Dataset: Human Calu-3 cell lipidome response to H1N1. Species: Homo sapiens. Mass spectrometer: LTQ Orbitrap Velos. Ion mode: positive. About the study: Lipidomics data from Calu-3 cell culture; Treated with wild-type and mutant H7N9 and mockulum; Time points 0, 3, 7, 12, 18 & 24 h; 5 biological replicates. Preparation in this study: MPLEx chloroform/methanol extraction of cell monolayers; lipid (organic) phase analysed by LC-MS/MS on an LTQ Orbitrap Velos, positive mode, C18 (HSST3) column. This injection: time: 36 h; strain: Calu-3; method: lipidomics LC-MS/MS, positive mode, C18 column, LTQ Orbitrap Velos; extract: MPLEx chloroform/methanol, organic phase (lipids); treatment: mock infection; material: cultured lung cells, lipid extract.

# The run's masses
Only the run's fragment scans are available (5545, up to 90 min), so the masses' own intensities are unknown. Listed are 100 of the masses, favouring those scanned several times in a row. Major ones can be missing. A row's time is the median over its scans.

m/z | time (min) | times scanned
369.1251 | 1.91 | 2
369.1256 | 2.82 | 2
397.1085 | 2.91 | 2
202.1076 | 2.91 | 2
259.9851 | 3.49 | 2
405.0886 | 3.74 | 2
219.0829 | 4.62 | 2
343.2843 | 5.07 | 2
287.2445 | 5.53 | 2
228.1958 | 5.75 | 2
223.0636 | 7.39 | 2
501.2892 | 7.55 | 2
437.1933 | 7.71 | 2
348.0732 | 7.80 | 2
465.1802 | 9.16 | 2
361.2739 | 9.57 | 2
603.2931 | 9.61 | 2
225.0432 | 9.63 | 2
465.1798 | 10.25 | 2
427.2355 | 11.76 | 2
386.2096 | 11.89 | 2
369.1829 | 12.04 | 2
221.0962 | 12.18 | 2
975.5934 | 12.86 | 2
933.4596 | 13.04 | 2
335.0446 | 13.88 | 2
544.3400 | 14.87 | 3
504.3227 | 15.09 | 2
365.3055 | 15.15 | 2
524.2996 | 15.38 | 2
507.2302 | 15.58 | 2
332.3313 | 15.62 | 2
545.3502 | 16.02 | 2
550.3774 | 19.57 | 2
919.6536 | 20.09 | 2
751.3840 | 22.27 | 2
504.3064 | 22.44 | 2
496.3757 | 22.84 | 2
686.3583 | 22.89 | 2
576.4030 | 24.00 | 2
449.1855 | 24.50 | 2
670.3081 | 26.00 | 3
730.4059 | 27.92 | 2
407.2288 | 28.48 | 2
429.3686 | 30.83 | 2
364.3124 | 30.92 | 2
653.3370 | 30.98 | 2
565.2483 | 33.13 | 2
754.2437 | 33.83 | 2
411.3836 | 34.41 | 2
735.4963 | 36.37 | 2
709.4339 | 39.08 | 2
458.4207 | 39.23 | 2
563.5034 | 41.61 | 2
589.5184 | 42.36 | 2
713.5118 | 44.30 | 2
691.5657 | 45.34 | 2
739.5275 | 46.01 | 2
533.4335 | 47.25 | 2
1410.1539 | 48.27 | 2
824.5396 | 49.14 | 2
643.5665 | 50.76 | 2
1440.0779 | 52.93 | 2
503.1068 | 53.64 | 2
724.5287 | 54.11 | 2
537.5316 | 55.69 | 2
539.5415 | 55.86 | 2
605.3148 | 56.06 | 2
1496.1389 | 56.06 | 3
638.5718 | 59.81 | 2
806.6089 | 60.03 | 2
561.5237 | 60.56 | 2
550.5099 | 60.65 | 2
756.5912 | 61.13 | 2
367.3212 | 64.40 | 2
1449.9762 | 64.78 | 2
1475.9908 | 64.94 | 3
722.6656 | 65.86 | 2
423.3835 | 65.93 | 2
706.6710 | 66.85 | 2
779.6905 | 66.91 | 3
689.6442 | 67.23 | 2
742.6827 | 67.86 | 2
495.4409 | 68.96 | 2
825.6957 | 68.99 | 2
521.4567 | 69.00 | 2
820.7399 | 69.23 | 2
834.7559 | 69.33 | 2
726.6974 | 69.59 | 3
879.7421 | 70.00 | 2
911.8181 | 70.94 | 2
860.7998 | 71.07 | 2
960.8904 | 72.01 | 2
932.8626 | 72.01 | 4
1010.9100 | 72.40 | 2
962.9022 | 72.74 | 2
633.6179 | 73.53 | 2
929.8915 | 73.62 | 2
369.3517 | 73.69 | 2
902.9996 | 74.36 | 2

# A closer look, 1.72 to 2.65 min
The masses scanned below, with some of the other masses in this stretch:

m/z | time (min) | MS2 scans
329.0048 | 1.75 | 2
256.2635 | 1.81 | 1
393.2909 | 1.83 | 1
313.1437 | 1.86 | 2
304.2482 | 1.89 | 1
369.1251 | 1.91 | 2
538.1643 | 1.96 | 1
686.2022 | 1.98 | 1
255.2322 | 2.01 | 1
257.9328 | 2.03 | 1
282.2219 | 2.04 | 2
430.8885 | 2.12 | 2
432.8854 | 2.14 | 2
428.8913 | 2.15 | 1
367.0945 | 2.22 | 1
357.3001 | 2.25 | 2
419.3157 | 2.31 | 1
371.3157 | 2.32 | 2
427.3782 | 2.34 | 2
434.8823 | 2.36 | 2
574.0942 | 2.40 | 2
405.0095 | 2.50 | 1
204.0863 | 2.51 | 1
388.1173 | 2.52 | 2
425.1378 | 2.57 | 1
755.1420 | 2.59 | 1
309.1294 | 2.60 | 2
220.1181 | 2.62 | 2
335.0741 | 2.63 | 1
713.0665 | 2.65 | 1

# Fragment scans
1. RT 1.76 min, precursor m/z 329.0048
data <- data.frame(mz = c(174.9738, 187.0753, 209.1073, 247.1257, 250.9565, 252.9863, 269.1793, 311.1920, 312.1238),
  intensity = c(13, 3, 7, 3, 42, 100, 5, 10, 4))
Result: Reads as inorganic or metal-containing ion. This scan alone may not settle the call.

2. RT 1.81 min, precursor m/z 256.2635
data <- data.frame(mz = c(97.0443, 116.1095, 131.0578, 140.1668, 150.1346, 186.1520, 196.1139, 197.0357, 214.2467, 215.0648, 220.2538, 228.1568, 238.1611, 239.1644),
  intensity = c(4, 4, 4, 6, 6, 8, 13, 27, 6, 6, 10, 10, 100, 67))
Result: Tentative composition C16H34NO+. Some main peaks are unassigned, so the spectrum may be mixed.

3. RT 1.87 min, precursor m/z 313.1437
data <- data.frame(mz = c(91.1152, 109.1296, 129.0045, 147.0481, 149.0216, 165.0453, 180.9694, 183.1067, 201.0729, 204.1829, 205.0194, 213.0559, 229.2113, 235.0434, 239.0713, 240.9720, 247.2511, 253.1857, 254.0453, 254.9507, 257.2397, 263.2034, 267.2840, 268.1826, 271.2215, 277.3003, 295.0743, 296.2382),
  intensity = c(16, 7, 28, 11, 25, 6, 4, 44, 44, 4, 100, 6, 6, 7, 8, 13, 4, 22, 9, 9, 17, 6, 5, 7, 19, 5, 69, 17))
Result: Tentative composition C19H21O4+. Some main peaks are unassigned, so the spectrum may be mixed.

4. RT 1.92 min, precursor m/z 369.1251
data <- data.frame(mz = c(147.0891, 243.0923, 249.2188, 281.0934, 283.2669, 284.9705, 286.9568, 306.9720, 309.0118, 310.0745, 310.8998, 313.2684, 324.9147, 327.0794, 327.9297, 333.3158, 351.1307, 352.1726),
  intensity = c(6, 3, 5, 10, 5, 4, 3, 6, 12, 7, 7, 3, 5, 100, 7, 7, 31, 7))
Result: Tentatively 2-Isopropylphenyl diphenyl phosphate, CC(C)c1ccccc1OP(=O)(Oc1ccccc1)Oc1ccccc1 or a related isomer (C21H21O4P, [M+H]+).
Peak formulas, by exact mass:
  281.0934 = C14H18O4P+
  327.0794 = C18H16O4P+
Structure candidates for C21H21O4P [M+H]+, most likely first:
  2-Isopropylphenyl diphenyl phosphate, CC(C)c1ccccc1OP(=O)(Oc1ccccc1)Oc1ccccc1 0.23
  diphenyl (4-propan-2-ylphenyl) phosphate, CC(C)c1ccc(OP(=O)(Oc2ccccc2)Oc2ccccc2)cc1 0.03
  none of these 0.74

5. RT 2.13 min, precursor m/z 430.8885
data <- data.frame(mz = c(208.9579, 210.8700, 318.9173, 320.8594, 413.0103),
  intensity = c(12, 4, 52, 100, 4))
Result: Tentative composition C9H16Cl6O4P+. The selected precursor is its M+2 isotope peak.

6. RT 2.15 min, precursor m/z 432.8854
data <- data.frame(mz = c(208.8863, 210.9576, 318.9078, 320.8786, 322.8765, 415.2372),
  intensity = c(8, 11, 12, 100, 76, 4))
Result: Reads as inorganic or metal-containing ion.

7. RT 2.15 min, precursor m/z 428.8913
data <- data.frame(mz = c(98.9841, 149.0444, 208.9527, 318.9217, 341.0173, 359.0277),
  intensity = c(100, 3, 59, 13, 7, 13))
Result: [M+H]+ of C9H15Cl6O4P; probably Tris(1,3-dichloro-2-propyl) phosphate, O=P(OC(CCl)CCl)(OC(CCl)CCl)OC(CCl)CCl or a near isomer.
Peak formulas, by exact mass:
  208.9527 = C3H8Cl2O4P+
Structure candidates for C9H15Cl6O4P [M+H]+, most likely first:
  Tris(1,3-dichloro-2-propyl) phosphate, O=P(OC(CCl)CCl)(OC(CCl)CCl)OC(CCl)CCl 0.40
  none of these 0.60

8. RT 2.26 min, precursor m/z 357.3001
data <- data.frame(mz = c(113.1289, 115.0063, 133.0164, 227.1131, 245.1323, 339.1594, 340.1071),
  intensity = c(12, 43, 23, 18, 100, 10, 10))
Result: Tentative composition C21H41O4+. This scan alone may not settle the call. Some main peaks are unassigned, so the spectrum may be mixed.

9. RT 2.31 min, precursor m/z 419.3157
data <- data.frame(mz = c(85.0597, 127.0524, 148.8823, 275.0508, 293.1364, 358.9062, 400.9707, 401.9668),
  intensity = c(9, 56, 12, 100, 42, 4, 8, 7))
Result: Ion formula C26H43O4+; adduct and structure open. This scan alone may not settle the call. Some main peaks are unassigned, so the spectrum may be mixed.

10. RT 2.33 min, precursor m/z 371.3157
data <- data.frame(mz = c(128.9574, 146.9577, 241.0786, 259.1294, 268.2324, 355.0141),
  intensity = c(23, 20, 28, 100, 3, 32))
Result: Ion formula C22H43O4+; adduct and structure open. This scan alone may not settle the call. Some main peaks are unassigned, so the spectrum may be mixed.

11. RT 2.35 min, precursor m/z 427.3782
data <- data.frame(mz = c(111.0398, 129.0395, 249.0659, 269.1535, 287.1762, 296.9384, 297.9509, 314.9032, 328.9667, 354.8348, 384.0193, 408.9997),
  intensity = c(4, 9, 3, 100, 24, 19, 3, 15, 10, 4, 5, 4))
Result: Tentative composition C26H51O4+. This scan alone may not settle the call. Some main peaks are unassigned, so the spectrum may be mixed.

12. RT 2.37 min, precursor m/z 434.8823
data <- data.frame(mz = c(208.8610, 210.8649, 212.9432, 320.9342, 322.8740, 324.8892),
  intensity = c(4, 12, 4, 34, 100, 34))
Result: Reads as inorganic or metal-containing ion.

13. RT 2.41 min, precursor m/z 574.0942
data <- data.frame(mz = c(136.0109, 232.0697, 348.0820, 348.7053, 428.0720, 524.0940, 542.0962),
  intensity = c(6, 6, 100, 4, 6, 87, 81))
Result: Ion formula C16H26N5O14P2+; adduct and structure open. This scan alone may not settle the call.

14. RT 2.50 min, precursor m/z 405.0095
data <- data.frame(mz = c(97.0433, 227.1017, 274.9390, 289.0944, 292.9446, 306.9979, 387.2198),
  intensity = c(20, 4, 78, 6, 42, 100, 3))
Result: [M+H]+ of C9H14N2O12P2; best candidate, uncertain: Uridine 5'-diphosphate, O=c1ccn(C2OC(COP(=O)(O)OP(=O)(O)O)C(O)C2O)c(=O)[nH]1. This scan alone may not settle the call.
Peak formulas, by exact mass:
  306.9979 = C6H13O10P2+
Structure candidates for C9H14N2O12P2 [M+H]+, most likely first:
  Uridine 5'-diphosphate, O=c1ccn(C2OC(COP(=O)(O)OP(=O)(O)O)C(O)C2O)c(=O)[nH]1 0.58
  none of these 0.42

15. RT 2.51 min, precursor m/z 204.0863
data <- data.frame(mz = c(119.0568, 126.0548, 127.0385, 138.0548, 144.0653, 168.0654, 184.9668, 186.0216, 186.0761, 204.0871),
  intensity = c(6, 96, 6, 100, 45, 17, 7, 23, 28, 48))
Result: [M+H-H2O]+ of N-acetylglucosamine (C8H15NO6); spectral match. CC(O)=NC1C(O)OC(CO)C(O)C1O The isomer N-Acetyl-D-Mannosamine (CC(O)=NC(C=O)C(O)C(O)C(O)CO) fits about as well.
Peak formulas, by exact mass:
  126.0548 = C6H8NO2+
  127.0385 = C6H7O3+
  138.0548 = C7H8NO2+
  144.0653 = C6H10NO3+
  168.0654 = C8H10NO3+
  186.0761 = C8H12NO4+
  204.0871 = precursor

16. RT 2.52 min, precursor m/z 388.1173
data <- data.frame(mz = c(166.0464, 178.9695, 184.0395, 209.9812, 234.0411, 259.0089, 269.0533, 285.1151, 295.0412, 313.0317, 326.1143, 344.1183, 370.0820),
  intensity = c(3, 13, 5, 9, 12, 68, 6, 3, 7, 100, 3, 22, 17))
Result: Ion formula C15H22N3O7S+; adduct and structure open. This scan alone may not settle the call. Some main peaks are unassigned, so the spectrum may be mixed.

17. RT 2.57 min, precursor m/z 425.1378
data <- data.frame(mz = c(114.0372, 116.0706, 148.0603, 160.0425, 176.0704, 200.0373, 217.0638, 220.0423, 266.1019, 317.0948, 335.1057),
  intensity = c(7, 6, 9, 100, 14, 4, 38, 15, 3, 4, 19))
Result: Tentative formulas, best first: C19H25N2O7S+ 0.65. If right, neutral C19H24N2O7S, [M+H]+. Assuming C19H25N2O7S+: fragment formulas: 335.1057 C16H19N2O4S+, 317.0948 C16H17N2O3S+, 220.0423 C11H10NO2S+, 176.0704 C10H10NO2+, 160.0425 C6H10NO2S+, 148.0603 C5H10NO4+, 116.0706 C5H10NO2+, 114.0372 C5H8NS+. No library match.

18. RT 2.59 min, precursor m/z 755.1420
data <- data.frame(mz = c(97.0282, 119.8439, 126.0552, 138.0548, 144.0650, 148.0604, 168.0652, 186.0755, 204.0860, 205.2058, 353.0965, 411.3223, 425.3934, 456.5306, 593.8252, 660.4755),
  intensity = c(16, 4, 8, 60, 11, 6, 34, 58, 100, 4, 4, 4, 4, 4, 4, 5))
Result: Low-mass fragments fit 148.0604 C5H10NO4+, 144.0650 C6H10NO3+, 138.0548 C7H8NO2+, 126.0552 C6H8NO2+, 97.0282 C5H5O2+. Tentative formulas, best first: C30H31N2O21+ 0.11. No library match.

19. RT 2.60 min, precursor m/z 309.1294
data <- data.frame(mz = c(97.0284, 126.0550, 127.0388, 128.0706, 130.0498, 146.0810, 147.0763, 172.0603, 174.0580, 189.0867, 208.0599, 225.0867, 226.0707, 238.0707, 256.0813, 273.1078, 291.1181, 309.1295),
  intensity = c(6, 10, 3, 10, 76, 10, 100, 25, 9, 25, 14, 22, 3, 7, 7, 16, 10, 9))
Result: Ion C11H21N2O8+, likely [M+H]+ of C11H20N2O8; structure open.
Peak formulas, by exact mass:
  97.0284 = C5H5O2+
  126.0550 = C6H8NO2+
  128.0706 = C6H10NO2+
  130.0498 = C5H8NO3+
  146.0810 = C6H12NO3+
  147.0763 = C5H11N2O3+
  172.0603 = C7H10NO4+
  189.0867 = C7H13N2O4+
  208.0599 = C10H10NO4+
  225.0867 = C10H13N2O4+
  238.0707 = C11H12NO5+
  256.0813 = C11H14NO6+
  273.1078 = C11H17N2O6+
  291.1181 = C11H19N2O7+
  309.1295 = precursor
Structure candidates for C11H20N2O8 [M+H]+, most likely first:
  NC(=O)CCC(NCC1(O)OCC(O)C(O)C1O)C(=O)O 0.12
  NC(=O)CCC(NCC(=O)C(O)C(O)C(O)CO)C(=O)O 0.10
  NC(=O)CCC(NC(C=O)C(O)C(O)C(O)CO)C(=O)O (in silico) 0.09
  NC(=O)CCC(NC1OC(CO)C(O)C(O)C1O)C(=O)O 0.05
  none of these 0.64

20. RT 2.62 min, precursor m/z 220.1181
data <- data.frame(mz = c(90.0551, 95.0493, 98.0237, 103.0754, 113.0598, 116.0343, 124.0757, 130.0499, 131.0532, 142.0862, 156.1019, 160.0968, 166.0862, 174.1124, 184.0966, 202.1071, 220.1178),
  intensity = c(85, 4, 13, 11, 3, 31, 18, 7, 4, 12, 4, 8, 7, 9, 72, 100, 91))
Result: [M+H]+, C9H17NO5, C(CC(=O)O)NC(=O)C(O)C(C)(C)CO, pantothenic acid [level 2] No standard was run, so an isomer is possible.
Peak formulas, by exact mass:
  90.0551 = C3H8NO2+
  95.0493 = C6H7O+
  98.0237 = C4H4NO2+
  103.0754 = C5H11O2+ (*C(O)C(C)(C)CO)
  113.0598 = C6H9O2+
  116.0343 = C4H6NO3+ (*C(=O)NCCC(=O)O)
  124.0757 = C7H10NO+
  142.0862 = C7H12NO2+
  156.1019 = C8H14NO2+
  160.0968 = C7H14NO3+ (*CNC(=O)C(O)C(C)(C)CO)
  166.0862 = C9H12NO2+
  174.1124 = C8H16NO3+
  184.0966 = C9H14NO3+
  202.1071 = C9H16NO4+
  220.1178 = precursor

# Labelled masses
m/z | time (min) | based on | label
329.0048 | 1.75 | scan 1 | probably an inorganic or metal-containing ion
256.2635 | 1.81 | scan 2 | tentatively C16H34NO+ (the spectrum may be mixed)
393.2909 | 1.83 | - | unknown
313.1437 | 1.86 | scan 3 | tentatively C19H21O4+ (the spectrum may be mixed)
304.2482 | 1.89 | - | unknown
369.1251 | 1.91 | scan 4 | tentatively 2-Isopropylphenyl diphenyl phosphate or an isomer, C21H21O4P [M+H]+, usually a lab contaminant
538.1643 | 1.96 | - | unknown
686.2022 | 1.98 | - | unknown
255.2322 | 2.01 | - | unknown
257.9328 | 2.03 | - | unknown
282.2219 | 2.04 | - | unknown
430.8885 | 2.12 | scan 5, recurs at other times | perhaps an isotope peak of C9H16Cl6O4P+ (perhaps background, or a peak's tail)
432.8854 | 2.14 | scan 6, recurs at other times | probably an inorganic or metal-containing ion (perhaps background, or a peak's tail)
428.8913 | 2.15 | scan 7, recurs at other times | likely Tris(1,3-dichloro-2-propyl) phosphate or an isomer, C9H15Cl6O4P [M+H]+, usually a lab contaminant (perhaps background, or a peak's tail)
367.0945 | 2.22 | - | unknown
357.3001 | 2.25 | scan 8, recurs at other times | tentatively C21H41O4+ (the spectrum may be mixed) (perhaps background, or a peak's tail)
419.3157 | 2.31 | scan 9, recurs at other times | probably C26H43O4+ (the spectrum may be mixed) (perhaps background, or a peak's tail)
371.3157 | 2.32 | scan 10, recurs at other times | probably C22H43O4+ (the spectrum may be mixed) (perhaps background, or a peak's tail)
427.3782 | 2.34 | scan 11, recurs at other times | tentatively C26H51O4+ (the spectrum may be mixed) (perhaps background, or a peak's tail)
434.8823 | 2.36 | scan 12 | probably an inorganic or metal-containing ion
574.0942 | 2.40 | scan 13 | probably C16H26N5O14P2+
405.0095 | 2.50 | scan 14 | tentatively Uridine 5'-diphosphate, C9H14N2O12P2 [M+H]+
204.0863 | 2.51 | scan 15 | putatively N-acetylglucosamine or an isomer, C8H15NO6 [M+H-H2O]+
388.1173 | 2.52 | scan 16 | probably C15H22N3O7S+ (the spectrum may be mixed)
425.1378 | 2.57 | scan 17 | unknown
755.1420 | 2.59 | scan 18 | unknown
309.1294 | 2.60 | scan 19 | probably C11H20N2O8 [M+H]+
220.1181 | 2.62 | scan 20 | putatively pantothenic acid, C9H17NO5 [M+H]+
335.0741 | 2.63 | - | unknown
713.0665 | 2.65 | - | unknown